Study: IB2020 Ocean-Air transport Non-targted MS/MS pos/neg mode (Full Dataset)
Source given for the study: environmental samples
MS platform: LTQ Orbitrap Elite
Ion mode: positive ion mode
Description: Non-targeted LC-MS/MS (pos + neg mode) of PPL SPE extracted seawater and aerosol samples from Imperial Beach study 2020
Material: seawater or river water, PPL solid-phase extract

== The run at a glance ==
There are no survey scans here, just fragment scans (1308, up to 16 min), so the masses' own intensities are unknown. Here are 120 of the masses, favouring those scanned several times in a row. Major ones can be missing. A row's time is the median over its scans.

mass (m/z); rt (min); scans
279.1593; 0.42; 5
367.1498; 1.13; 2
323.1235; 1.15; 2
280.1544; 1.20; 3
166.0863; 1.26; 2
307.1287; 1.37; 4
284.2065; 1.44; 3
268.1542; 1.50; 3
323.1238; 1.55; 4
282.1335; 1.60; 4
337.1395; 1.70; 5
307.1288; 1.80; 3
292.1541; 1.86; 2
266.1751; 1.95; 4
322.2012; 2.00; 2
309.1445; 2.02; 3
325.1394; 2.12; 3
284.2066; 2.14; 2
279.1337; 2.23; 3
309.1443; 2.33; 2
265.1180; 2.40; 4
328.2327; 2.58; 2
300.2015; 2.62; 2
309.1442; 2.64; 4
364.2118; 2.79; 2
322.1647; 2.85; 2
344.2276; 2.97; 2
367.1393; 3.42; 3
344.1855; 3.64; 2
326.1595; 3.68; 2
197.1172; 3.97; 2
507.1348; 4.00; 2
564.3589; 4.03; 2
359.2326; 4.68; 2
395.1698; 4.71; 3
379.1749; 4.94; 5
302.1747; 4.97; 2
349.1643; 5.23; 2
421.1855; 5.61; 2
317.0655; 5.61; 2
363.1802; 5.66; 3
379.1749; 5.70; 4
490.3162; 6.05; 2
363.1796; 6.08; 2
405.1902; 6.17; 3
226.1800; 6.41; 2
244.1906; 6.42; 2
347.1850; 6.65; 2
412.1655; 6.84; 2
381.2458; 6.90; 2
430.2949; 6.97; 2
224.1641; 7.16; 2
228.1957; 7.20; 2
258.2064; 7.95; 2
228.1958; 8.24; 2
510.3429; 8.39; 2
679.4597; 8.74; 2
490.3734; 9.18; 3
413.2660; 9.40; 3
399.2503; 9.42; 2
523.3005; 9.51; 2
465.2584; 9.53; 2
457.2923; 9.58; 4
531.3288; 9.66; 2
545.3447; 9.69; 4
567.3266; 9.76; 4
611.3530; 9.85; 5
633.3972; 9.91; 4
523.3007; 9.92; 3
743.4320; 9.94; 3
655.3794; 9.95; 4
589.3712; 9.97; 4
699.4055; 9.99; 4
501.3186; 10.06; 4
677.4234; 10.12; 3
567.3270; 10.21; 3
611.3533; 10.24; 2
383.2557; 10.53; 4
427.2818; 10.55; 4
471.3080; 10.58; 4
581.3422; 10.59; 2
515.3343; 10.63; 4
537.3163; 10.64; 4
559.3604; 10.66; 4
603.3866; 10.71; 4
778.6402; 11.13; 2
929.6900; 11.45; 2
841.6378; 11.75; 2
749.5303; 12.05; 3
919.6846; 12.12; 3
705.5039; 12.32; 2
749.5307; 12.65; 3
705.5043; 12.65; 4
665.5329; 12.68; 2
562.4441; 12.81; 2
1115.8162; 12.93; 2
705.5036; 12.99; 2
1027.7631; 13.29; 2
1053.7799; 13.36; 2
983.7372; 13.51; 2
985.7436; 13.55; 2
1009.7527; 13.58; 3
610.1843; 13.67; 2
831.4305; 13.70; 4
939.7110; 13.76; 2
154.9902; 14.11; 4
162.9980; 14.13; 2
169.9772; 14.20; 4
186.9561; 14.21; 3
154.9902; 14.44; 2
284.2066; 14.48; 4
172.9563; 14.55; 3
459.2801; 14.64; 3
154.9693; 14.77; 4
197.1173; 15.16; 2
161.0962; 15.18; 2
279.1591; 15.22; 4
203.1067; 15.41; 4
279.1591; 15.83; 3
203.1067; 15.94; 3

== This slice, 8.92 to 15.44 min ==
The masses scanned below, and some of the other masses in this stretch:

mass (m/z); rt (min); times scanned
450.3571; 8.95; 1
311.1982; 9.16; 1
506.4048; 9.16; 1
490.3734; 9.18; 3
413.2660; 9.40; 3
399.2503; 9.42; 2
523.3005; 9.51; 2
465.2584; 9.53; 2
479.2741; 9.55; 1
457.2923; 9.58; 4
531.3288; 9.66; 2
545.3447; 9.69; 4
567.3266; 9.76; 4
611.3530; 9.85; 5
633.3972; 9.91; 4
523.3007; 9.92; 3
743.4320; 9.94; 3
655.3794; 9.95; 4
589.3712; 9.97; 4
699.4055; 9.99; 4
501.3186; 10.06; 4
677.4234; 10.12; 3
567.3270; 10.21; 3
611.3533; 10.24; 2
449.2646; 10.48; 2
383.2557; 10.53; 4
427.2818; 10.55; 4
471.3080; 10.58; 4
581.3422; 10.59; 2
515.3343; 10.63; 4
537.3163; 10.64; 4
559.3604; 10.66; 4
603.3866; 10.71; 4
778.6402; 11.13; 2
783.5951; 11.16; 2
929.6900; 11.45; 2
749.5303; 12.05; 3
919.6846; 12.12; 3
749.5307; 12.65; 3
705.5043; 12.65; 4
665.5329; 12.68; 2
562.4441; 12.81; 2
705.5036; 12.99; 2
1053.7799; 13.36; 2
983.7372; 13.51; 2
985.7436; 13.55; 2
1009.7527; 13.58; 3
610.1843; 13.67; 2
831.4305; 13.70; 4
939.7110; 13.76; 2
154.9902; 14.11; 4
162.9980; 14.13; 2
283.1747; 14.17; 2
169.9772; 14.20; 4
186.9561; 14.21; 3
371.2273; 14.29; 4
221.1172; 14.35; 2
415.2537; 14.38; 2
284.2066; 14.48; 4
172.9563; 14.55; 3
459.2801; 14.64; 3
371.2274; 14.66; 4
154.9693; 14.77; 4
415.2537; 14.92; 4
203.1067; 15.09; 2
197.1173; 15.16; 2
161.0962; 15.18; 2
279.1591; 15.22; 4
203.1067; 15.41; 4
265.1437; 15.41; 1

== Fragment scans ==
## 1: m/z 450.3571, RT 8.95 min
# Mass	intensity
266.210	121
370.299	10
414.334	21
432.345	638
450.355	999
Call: The ion is C27H48NO4+.
Peak assignments: 266.210 C16H28NO2+; 432.345 C27H46NO3+; 450.355 C27H48NO4+ precursor

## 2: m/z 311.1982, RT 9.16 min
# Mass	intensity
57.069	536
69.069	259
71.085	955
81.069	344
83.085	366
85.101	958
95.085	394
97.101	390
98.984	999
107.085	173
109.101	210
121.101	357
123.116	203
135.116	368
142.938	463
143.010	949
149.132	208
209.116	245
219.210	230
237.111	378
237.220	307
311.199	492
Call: C14H32O5P+; most likely C14H31O5P as [M+H]+. No structure assigned. Class: Organic phosphoric acids and derivatives.
Peak assignments: 57.069 C4H9+; 69.069 C5H9+; 71.085 C5H11+; 81.069 C6H9+; 83.085 C6H11+; 85.101 C6H13+; 95.085 C7H11+; 97.101 C7H13+; 98.984 H4O4P+; 107.085 C8H11+; 109.101 C8H13+; 121.101 C9H13+; 123.116 C9H15+; 135.116 C10H15+; 143.010 C2H8O5P+; 149.132 C11H17+; 311.199 C14H32O5P+ precursor

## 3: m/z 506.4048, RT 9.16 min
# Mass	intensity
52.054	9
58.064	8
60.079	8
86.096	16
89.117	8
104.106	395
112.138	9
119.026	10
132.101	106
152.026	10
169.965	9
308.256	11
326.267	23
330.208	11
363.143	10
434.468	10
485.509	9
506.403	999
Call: By mass alone: 132.101 C6H14NO2+, 104.106 C5H14NO+. Commonly read as 104.106 (choline), though other structures fit. Tentative formulas, best first: C27H56NO7+ 0.57. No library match.

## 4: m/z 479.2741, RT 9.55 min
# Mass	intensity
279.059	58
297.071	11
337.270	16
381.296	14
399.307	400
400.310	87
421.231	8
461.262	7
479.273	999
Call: C21H45NaO8P+; most likely C21H45O8P as [M+Na]+. No structure assigned. Class: Organic phosphoric acids and derivatives.
Possible structures for C21H45O8P [M+Na]+ (probability): CCCCCCCCCCCCCOCCOCCOCCOCCOP(=O)(O)O (0.45); CC(C)CCCCCCCCCCOCCOCCOCCOCCOP(=O)(O)O (in silico) (0.06); none of these (0.49)
Peak assignments: 279.059 C8H17NaO7P+; 337.270 C19H38NaO3+; 399.307 C21H44NaO5+; 479.273 C21H45NaO8P+ precursor

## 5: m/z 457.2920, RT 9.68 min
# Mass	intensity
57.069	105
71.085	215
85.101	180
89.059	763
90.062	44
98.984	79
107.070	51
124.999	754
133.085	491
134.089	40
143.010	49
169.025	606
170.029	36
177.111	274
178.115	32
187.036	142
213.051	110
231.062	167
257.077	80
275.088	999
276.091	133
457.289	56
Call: Elutes with scan 4, and the two masses fit one molecule, C21H45O8P, as [M+Na]+ there and [M+H]+ here. [M+H]+ of C21H45O8P; a weak lead is CCCCCCCCCCCCCOCCOCCOCCOCCOP(=O)(O)O or something close to it. Class: Organic phosphoric acids and derivatives.
Possible structures for C21H45O8P [M+H]+ (probability): CCCCCCCCCCCCCOCCOCCOCCOCCOP(=O)(O)O (0.32); CC(C)CCCCCCCCCCOCCOCCOCCOCCOP(=O)(O)O (in silico) (0.03); none of these (0.65)
Peak assignments: 57.069 C4H9+; 71.085 C5H11+; 85.101 C6H13+; 89.059 C4H9O2+; 98.984 H4O4P+; 107.070 C4H11O3+; 124.999 C2H6O4P+; 133.085 C6H13O3+; 143.010 C2H8O5P+; 169.025 C4H10O5P+; 177.111 C8H17O4+; 187.036 C4H12O6P+; 213.051 C6H14O6P+; 231.062 C6H16O7P+; 257.077 C8H18O7P+; 275.088 C8H20O8P+; 457.289 C21H46O8P+ precursor

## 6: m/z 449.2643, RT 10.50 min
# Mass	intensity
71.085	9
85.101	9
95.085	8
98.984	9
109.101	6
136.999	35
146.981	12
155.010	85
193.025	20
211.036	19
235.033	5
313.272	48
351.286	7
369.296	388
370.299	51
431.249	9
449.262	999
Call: C20H43NaO7P+; most likely C20H43O7P as [M+Na]+. No structure assigned.
Possible structures for C20H43O7P [M+Na]+ (probability): 2-[2-(2-tetradecoxyethoxy)ethoxy]ethyl dihydrogen phosphate, CCCCCCCCCCCCCCOCCOCCOCCOP(=O)(O)O (0.35); none of these (0.65)
Peak assignments: 313.272 C19H37O3+; 369.296 C20H42NaO4+; 449.262 C20H43NaO7P+ precursor

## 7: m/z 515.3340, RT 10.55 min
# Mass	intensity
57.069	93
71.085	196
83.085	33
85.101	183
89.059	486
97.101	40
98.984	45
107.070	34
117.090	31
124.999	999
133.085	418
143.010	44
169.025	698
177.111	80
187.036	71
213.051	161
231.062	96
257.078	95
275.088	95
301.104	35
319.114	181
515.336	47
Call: C24H52O9P+; most likely C24H51O9P as [M+H]+. No structure assigned. Class: Organic phosphoric acids and derivatives.
Possible structures for C24H51O9P [M+H]+ (probability): CCCCCCCCCCCCCCOCCOCCOCCOCCOCCOP(=O)(O)O (in silico) (0.22); none of these (0.78)
Peak assignments: 57.069 C4H9+; 71.085 C5H11+; 85.101 C6H13+; 89.059 C4H9O2+; 97.101 C7H13+; 98.984 H4O4P+; 124.999 C2H6O4P+; 133.085 C6H13O3+; 143.010 C2H8O5P+; 169.025 C4H10O5P+; 177.111 C8H17O4+; 187.036 C4H12O6P+; 213.051 C6H14O6P+; 231.062 C6H16O7P+; 257.078 C8H18O7P+; 275.088 C8H20O8P+; 319.114 C10H24O9P+; 515.336 C24H52O9P+ precursor

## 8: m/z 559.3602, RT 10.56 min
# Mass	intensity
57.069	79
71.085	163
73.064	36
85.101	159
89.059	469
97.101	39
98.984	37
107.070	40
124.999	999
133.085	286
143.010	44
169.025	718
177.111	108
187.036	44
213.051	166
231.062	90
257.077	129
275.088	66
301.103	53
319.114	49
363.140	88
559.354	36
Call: C26H56O10P+; most likely C26H55O10P as [M+H]+. No structure assigned.
Possible structures for C26H55O10P [M+H]+ (probability): CCCCCCCCCCCCCCOCCOCCOCCOCCOCCOCCOP(=O)(O)O (0.49); none of these (0.51)
Peak assignments: 57.069 C4H9+; 71.085 C5H11+; 85.101 C6H13+; 89.059 C4H9O2+; 124.999 C2H6O4P+; 133.085 C6H13O3+; 143.010 C2H8O5P+; 169.025 C4H10O5P+; 177.111 C8H17O4+; 187.036 C4H12O6P+; 213.051 C6H14O6P+; 231.062 C6H16O7P+; 257.077 C8H18O7P+; 275.088 C8H20O8P+; 301.103 C10H22O8P+; 319.114 C10H24O9P+; 363.140 C12H28O10P+; 559.354 C26H56O10P+ precursor

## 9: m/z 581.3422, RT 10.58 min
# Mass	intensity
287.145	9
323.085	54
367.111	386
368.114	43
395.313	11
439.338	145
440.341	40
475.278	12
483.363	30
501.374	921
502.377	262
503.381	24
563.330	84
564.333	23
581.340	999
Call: Elutes with scan 8, and together they fit one molecule, C26H55O10P, as [M+H]+ there and [M+Na]+ here. [M+Na]+ of C26H55O10P; a weak lead is CCCCCCCCCCCCCCOCCOCCOCCOCCOCCOCCOP(=O)(O)O or something close to it.
Peak assignments: 323.085 C10H21NaO8P+; 367.111 C12H25NaO9P+; 439.338 C24H48NaO5+; 501.374 C26H54NaO7+; 563.330 C26H53NaO9P+; 581.340 C26H55NaO10P+ precursor

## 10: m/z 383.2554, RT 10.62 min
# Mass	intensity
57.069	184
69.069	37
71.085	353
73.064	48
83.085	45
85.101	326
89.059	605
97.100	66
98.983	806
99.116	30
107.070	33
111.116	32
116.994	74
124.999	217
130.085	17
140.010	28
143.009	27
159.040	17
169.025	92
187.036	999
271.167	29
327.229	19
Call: C18H40O6P+; most likely C18H39O6P as [M+H]+. No structure assigned. Class: Organic phosphoric acids and derivatives.
Possible structures for C18H39O6P [M+H]+ (probability): 2-(2-tetradecoxyethoxy)ethyl dihydrogen phosphate, CCCCCCCCCCCCCCOCCOCCOP(=O)(O)O (0.32); none of these (0.68)
Peak assignments: 57.069 C4H9+; 71.085 C5H11+; 73.064 C4H9O+; 83.085 C6H11+; 85.101 C6H13+; 89.059 C4H9O2+; 97.100 C7H13+; 98.983 H4O4P+; 124.999 C2H6O4P+; 169.025 C4H10O5P+; 187.036 C4H12O6P+

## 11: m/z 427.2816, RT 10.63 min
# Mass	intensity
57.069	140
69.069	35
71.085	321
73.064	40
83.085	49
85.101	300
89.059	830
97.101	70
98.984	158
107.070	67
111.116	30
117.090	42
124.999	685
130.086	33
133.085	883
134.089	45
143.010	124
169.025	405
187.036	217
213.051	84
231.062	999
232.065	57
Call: Comes out with scan 6, and the two masses fit one molecule, C20H43O7P, as [M+Na]+ there and [M+H]+ here. [M+H]+ of C20H43O7P; a weak lead is 2-[2-(2-tetradecoxyethoxy)ethoxy]ethyl dihydrogen phosphate, CCCCCCCCCCCCCCOCCOCCOCCOP(=O)(O)O or something close to it. Class: Organic phosphoric acids and derivatives.
Peak assignments: 57.069 C4H9+; 71.085 C5H11+; 73.064 C4H9O+; 83.085 C6H11+; 85.101 C6H13+; 89.059 C4H9O2+; 97.101 C7H13+; 98.984 H4O4P+; 107.070 C4H11O3+; 117.090 C6H13O2+; 124.999 C2H6O4P+; 133.085 C6H13O3+; 143.010 C2H8O5P+; 169.025 C4H10O5P+; 187.036 C4H12O6P+; 213.051 C6H14O6P+; 231.062 C6H16O7P+

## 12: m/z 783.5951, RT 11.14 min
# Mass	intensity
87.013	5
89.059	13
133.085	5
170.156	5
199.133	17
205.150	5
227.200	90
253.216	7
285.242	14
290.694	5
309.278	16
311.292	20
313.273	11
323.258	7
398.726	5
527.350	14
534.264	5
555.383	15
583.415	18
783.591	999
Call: By mass alone: 133.085 C6H13O3+, 89.059 C4H9O2+. No confident formula. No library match.

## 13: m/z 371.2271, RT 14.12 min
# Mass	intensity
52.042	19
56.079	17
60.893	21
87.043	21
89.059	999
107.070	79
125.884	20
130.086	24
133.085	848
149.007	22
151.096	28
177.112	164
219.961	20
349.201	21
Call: [M+H]+ of C16H34O9: Octaethylene glycol, OCCOCCOCCOCCOCCOCCOCCOCCO, or an isomer much like it. Class: Organooxygen compounds.
Possible structures for C16H34O9 [M+H]+ (probability): Octaethylene glycol, OCCOCCOCCOCCOCCOCCOCCOCCO (0.46); none of these (0.54)
Peak assignments: 89.059 C4H9O2+; 107.070 C4H11O3+; 133.085 C6H13O3+; 177.112 C8H17O4+

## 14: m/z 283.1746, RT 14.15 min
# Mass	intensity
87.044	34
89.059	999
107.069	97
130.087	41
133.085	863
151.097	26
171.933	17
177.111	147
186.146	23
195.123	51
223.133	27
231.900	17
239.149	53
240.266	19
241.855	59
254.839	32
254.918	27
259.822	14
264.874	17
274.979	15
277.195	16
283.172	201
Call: [M+H]+ of Hexaethylene glycol (C12H26O7); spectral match. C(O)COCCOCCOCCOCCOCCO No standard was run, so an isomer is possible. (Organooxygen compounds).
Peak assignments: 87.044 C4H7O2+; 89.059 C4H9O2+ (piece *CCOCCO); 133.085 C6H13O3+ (piece *CCOCCOCCO); 177.111 C8H17O4+ (piece *CCOCCOCCOCCO); 239.149 C10H23O6+; 283.172 C12H27O7+ precursor

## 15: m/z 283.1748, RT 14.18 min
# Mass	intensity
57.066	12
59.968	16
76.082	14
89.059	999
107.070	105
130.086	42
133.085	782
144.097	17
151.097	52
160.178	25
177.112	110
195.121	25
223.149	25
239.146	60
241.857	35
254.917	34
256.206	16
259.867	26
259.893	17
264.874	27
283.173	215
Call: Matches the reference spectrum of Hexaethylene glycol. Formula C12H26O7, ion [M+H]+, structure OCCOCCOCCOCCOCCOCCO. A positional isomer or stereoisomer could give the same spectrum.
Peak assignments: 89.059 C4H9O2+ (piece *CCOCCO); 133.085 C6H13O3+ (piece *CCOCCOCCO); 177.112 C8H17O4+ (piece *CCOCCOCCOCCO); 195.121 C8H19O5+ (piece *OCCOCCOCCOCCO); 283.173 C12H27O7+ precursor

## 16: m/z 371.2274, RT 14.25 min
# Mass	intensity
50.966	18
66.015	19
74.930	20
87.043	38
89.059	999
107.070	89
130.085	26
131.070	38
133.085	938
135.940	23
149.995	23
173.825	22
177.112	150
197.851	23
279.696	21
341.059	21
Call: [M+H]+ of C16H34O9: Octaethylene glycol, OCCOCCOCCOCCOCCOCCOCCOCCO, or an isomer much like it. Class: Organooxygen compounds.
Possible structures for C16H34O9 [M+H]+ (probability): Octaethylene glycol, OCCOCCOCCOCCOCCOCCOCCOCCO (0.46); none of these (0.54)
Peak assignments: 89.059 C4H9O2+; 107.070 C4H11O3+; 133.085 C6H13O3+; 177.112 C8H17O4+

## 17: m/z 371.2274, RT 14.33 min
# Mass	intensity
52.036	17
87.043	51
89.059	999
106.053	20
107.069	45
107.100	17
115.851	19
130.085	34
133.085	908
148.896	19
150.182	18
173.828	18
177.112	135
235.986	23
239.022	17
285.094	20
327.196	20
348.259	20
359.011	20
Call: [M+H]+ of C16H34O9: Octaethylene glycol, OCCOCCOCCOCCOCCOCCOCCOCCO, or an isomer much like it. Class: Organooxygen compounds.
Possible structures for C16H34O9 [M+H]+ (probability): Octaethylene glycol, OCCOCCOCCOCCOCCOCCOCCOCCO (0.46); none of these (0.54)
Peak assignments: 87.043 C4H7O2+; 89.059 C4H9O2+; 107.069 C4H11O3+; 133.085 C6H13O3+; 177.112 C8H17O4+

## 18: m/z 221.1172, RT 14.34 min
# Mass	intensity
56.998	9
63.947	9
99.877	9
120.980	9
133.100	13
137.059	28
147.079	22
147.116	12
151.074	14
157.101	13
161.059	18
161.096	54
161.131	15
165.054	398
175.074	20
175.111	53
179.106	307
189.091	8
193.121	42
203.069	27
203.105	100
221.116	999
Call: The ion is C13H17O3+.
Peak assignments: 137.059 C8H9O2+; 147.079 C10H11O+; 161.059 C10H9O2+; 161.096 C11H13O+; 165.054 C9H9O3+; 175.074 C11H11O2+; 175.111 C12H15O+; 179.106 C11H15O2+; 193.121 C12H17O2+; 203.105 C13H15O2+; 221.116 C13H17O3+ precursor

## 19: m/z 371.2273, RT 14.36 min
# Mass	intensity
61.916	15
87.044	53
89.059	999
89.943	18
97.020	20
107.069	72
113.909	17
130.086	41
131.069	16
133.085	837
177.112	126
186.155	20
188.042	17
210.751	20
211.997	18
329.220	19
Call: [M+H]+ of C16H34O9: Octaethylene glycol, OCCOCCOCCOCCOCCOCCOCCOCCO, or an isomer much like it. Class: Organooxygen compounds.
Possible structures for C16H34O9 [M+H]+ (probability): Octaethylene glycol, OCCOCCOCCOCCOCCOCCOCCOCCO (0.46); none of these (0.54)
Peak assignments: 87.044 C4H7O2+; 89.059 C4H9O2+; 107.069 C4H11O3+; 133.085 C6H13O3+; 177.112 C8H17O4+

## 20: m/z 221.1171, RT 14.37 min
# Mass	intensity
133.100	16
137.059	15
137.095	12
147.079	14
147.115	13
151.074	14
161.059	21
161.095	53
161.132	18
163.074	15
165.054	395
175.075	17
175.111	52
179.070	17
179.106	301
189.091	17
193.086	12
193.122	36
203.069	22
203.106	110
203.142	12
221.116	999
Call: The ion is C13H17O3+.
Peak assignments: 133.100 C10H13+; 161.059 C10H9O2+; 161.095 C11H13O+; 165.054 C9H9O3+; 175.075 C11H11O2+; 175.111 C12H15O+; 179.070 C10H11O3+; 179.106 C11H15O2+; 189.091 C12H13O2+; 193.122 C12H17O2+; 203.106 C13H15O2+; 221.116 C13H17O3+ precursor

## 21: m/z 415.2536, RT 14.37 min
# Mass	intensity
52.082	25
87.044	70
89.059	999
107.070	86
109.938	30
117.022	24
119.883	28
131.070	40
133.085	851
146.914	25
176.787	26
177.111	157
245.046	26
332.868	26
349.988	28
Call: [M+H]+ of C18H38O10: Nonaethylene glycol, OCCOCCOCCOCCOCCOCCOCCOCCOCCO, or an isomer much like it.
Possible structures for C18H38O10 [M+H]+ (probability): Nonaethylene glycol, OCCOCCOCCOCCOCCOCCOCCOCCOCCO (0.46); none of these (0.54)
Peak assignments: 87.044 C4H7O2+; 89.059 C4H9O2+; 107.070 C4H11O3+; 131.070 C6H11O3+; 133.085 C6H13O3+; 177.111 C8H17O4+

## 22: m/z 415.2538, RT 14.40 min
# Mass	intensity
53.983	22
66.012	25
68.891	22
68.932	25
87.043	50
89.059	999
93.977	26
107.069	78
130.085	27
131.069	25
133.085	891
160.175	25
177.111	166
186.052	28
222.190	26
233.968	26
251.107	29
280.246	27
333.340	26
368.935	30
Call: [M+H]+ of C18H38O10: Nonaethylene glycol, OCCOCCOCCOCCOCCOCCOCCOCCOCCO, or an isomer much like it. Class: Organooxygen compounds.
Possible structures for C18H38O10 [M+H]+ (probability): Nonaethylene glycol, OCCOCCOCCOCCOCCOCCOCCOCCOCCO (0.46); none of these (0.54)
Peak assignments: 87.043 C4H7O2+; 89.059 C4H9O2+; 107.069 C4H11O3+; 133.085 C6H13O3+; 177.111 C8H17O4+

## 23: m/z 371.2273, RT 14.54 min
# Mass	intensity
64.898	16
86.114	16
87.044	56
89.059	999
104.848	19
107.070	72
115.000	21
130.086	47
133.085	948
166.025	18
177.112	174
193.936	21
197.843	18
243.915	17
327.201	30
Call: [M+H]+ of C16H34O9: Octaethylene glycol, OCCOCCOCCOCCOCCOCCOCCOCCO, or an isomer much like it. Class: Organooxygen compounds.
Possible structures for C16H34O9 [M+H]+ (probability): Octaethylene glycol, OCCOCCOCCOCCOCCOCCOCCOCCO (0.46); none of these (0.54)
Peak assignments: 87.044 C4H7O2+; 89.059 C4H9O2+; 107.070 C4H11O3+; 133.085 C6H13O3+; 177.112 C8H17O4+

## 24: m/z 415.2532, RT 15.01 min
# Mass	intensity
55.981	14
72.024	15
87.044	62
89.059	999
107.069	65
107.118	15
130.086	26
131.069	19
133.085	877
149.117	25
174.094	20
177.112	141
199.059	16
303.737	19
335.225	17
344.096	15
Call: [M+H]+ of C18H38O10: Nonaethylene glycol, OCCOCCOCCOCCOCCOCCOCCOCCOCCO, or an isomer much like it. Class: Organooxygen compounds.
Possible structures for C18H38O10 [M+H]+ (probability): Nonaethylene glycol, OCCOCCOCCOCCOCCOCCOCCOCCOCCO (0.46); none of these (0.54)
Peak assignments: 87.044 C4H7O2+; 89.059 C4H9O2+; 107.069 C4H11O3+; 133.085 C6H13O3+; 177.112 C8H17O4+

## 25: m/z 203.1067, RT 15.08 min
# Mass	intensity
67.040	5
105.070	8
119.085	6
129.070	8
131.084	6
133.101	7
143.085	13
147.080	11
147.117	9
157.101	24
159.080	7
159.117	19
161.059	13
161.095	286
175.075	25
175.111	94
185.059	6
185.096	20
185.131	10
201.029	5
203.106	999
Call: The ion is C13H15O2+.
Peak assignments: 143.085 C11H11+; 157.101 C12H13+; 159.117 C12H15+; 161.059 C10H9O2+; 161.095 C11H13O+; 175.075 C11H11O2+; 175.111 C12H15O+; 185.096 C13H13O+; 203.106 C13H15O2+ precursor

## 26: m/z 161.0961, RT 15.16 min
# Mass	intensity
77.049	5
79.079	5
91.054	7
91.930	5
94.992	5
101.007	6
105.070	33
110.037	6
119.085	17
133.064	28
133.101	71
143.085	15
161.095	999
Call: The ion is C11H13O+. Possibly formed in the source.
Peak assignments: 91.054 C7H7+; 105.070 C8H9+; 119.085 C9H11+; 133.064 C9H9O+; 133.101 C10H13+; 143.085 C11H11+; 161.095 C11H13O+ precursor

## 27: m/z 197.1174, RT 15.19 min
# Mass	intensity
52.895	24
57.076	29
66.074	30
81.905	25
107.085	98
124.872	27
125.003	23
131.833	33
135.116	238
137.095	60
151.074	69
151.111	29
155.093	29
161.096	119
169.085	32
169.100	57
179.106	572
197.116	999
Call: Tentative: Loliolide (C11H16O3, [M+H]+), CC1(C)CC(O)CC2(C)OC(=O)C=C12, or a close isomer.
Peak assignments: 107.085 C8H11+; 135.116 C10H15+; 137.095 C9H13O+; 151.074 C9H11O2+; 151.111 C10H15O+; 161.096 C11H13O+; 179.106 C11H15O2+; 197.116 C11H17O3+ precursor

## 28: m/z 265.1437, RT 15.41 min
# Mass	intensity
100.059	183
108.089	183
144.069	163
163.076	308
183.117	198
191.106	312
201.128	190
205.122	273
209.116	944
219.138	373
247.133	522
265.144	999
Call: The ion is C15H21O4+.
Possible structures for C15H20O4 [M+H]+ (probability): C=C1CC(O)C2C(C)C(=O)OC2C2C(=C)C(O)CC12 (0.13); none of these (0.87)
Peak assignments: 183.117 C14H15+; 191.106 C12H15O2+; 209.116 C12H17O3+; 219.138 C14H19O2+; 265.144 C15H21O4+ precursor

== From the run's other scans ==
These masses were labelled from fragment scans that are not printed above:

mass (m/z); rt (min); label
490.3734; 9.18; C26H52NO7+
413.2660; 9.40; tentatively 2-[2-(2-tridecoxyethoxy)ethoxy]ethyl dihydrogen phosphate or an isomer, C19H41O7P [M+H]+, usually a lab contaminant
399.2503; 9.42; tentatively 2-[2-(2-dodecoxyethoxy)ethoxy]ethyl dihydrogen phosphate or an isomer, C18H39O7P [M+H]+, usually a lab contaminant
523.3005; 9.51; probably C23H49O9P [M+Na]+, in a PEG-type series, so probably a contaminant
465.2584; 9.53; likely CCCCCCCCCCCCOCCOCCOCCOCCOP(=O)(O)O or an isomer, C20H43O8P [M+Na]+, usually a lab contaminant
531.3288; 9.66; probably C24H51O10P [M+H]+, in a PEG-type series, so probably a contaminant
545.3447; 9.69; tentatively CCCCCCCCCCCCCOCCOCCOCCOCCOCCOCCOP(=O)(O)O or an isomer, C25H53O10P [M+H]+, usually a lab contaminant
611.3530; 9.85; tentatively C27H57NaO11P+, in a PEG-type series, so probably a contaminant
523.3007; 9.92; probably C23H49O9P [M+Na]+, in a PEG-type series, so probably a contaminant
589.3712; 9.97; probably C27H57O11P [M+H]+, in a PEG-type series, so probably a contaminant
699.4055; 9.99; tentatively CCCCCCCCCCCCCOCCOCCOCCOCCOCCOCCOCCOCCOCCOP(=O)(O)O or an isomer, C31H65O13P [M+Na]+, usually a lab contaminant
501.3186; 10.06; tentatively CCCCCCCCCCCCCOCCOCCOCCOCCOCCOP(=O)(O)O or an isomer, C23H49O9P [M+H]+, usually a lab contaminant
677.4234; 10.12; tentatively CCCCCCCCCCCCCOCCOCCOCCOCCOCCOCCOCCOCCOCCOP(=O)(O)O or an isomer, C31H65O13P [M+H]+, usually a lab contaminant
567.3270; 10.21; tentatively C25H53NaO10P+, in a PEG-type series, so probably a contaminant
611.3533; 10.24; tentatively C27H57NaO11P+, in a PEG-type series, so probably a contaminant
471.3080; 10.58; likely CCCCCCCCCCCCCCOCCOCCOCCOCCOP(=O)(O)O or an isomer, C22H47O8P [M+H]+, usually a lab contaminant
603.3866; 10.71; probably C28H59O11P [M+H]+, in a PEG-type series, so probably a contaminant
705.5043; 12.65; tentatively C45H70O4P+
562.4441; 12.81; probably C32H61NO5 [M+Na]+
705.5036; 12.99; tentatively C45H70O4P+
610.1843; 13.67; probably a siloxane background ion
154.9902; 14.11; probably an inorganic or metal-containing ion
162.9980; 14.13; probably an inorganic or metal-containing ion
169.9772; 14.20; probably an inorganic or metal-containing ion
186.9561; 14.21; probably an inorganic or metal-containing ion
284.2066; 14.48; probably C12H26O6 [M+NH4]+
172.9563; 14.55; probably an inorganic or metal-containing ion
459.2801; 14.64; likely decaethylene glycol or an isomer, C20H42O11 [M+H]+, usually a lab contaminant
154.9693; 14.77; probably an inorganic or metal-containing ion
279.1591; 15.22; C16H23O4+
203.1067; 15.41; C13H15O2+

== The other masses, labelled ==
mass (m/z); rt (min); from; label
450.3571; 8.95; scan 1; C27H48NO4+
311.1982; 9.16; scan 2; probably C14H31O5P [M+H]+, in a PEG-type series, so probably a contaminant
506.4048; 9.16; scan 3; unknown
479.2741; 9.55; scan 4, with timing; probably [M+Na]+ of the molecule that gives 457.2923 (tentatively CCCCCCCCCCCCCOCCOCCOCCOCCOP(=O)(O)O or an isomer), usually a lab contaminant
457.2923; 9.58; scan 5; tentatively CCCCCCCCCCCCCOCCOCCOCCOCCOP(=O)(O)O or an isomer, C21H45O8P [M+H]+, usually a lab contaminant
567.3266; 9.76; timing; probably [M+Na]+ of the molecule that gives 545.3447 (tentatively CCCCCCCCCCCCCOCCOCCOCCOCCOCCOCCOP(=O)(O)O or an isomer), usually a lab contaminant
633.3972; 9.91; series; probably an ethoxylated polymer, in a series with steps of C2H4O
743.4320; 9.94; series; probably an ethoxylated polymer, in a series with steps of C2H4O
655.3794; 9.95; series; probably an ethoxylated polymer, in a series with steps of C2H4O
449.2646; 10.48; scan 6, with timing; probably [M+Na]+ of the molecule that gives 427.2818 (C20H43O7P), usually a lab contaminant
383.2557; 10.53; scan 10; probably C18H39O6P [M+H]+, in a PEG-type series, so probably a contaminant
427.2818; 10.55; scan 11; tentatively 2-[2-(2-tetradecoxyethoxy)ethoxy]ethyl dihydrogen phosphate or an isomer, C20H43O7P [M+H]+, usually a lab contaminant
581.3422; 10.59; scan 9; tentatively CCCCCCCCCCCCCCOCCOCCOCCOCCOCCOCCOP(=O)(O)O or an isomer, C26H55O10P [M+Na]+, usually a lab contaminant
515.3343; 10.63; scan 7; probably C24H51O9P [M+H]+, in a PEG-type series, so probably a contaminant
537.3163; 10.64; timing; probably [M+Na]+ of the molecule that gives 515.3343 (C24H51O9P), in a PEG-type series, so probably a contaminant
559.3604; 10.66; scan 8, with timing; probably [M+H]+ of the molecule that gives 581.3422 (tentatively CCCCCCCCCCCCCCOCCOCCOCCOCCOCCOCCOP(=O)(O)O or an isomer), usually a lab contaminant
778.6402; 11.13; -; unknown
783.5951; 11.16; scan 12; unknown
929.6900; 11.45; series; probably an ethoxylated polymer, in a series with steps of C2H4O
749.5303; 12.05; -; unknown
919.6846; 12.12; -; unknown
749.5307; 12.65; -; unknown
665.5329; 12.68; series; probably an ethoxylated polymer, in a series with steps of C2H4O
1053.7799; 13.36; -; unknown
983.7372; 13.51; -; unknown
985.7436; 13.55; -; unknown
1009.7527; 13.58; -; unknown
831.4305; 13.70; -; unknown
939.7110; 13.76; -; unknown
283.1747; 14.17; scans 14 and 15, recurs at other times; putatively Hexaethylene glycol, C12H26O7 [M+H]+, usually a lab contaminant (perhaps background, or a peak's tail)
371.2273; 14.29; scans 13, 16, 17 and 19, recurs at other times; Octaethylene glycol or an isomer, C16H34O9 [M+H]+, usually a lab contaminant (perhaps background, or a peak's tail)
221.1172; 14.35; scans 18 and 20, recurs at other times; C13H17O3+ (perhaps background, or a peak's tail)
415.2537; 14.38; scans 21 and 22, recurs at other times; Nonaethylene glycol or an isomer, C18H38O10 [M+H]+, usually a lab contaminant (perhaps background, or a peak's tail)
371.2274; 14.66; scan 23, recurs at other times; Octaethylene glycol or an isomer, C16H34O9 [M+H]+, usually a lab contaminant (perhaps background, or a peak's tail)
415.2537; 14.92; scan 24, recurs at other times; Nonaethylene glycol or an isomer, C18H38O10 [M+H]+, usually a lab contaminant (perhaps background, or a peak's tail)
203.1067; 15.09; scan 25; C13H15O2+
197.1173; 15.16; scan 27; tentatively Loliolide or an isomer, C11H16O3 [M+H]+
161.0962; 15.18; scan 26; C11H13O+
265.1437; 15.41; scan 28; C15H21O4+

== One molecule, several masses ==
- At 9.58 min, 2 masses probably come from one molecule, tentatively CCCCCCCCCCCCCOCCOCCOCCOCCOP(=O)(O)O or an isomer (C21H45O8P), usually a lab contaminant: 457.2923 [M+H]+ and 479.2741 [M+Na]+.
- At 9.69 min, 2 masses probably come from one molecule, tentatively CCCCCCCCCCCCCOCCOCCOCCOCCOCCOCCOP(=O)(O)O or an isomer (C25H53O10P), usually a lab contaminant: 545.3447 [M+H]+ and 567.3266 [M+Na]+.
- At 10.55 min, 2 masses probably come from one molecule, tentatively 2-[2-(2-tetradecoxyethoxy)ethoxy]ethyl dihydrogen phosphate or an isomer (C20H43O7P), usually a lab contaminant: 427.2818 [M+H]+ and 449.2646 [M+Na]+.
- At 10.59 min, 2 masses probably come from one molecule, tentatively CCCCCCCCCCCCCCOCCOCCOCCOCCOCCOCCOP(=O)(O)O or an isomer (C26H55O10P), usually a lab contaminant: 581.3422 [M+Na]+ and 559.3604 [M+H]+.
- At 10.63 min, 2 masses probably come from one molecule, C24H51O9P, in a PEG-type series, so probably a contaminant: 515.3343 [M+H]+ and 537.3163 [M+Na]+.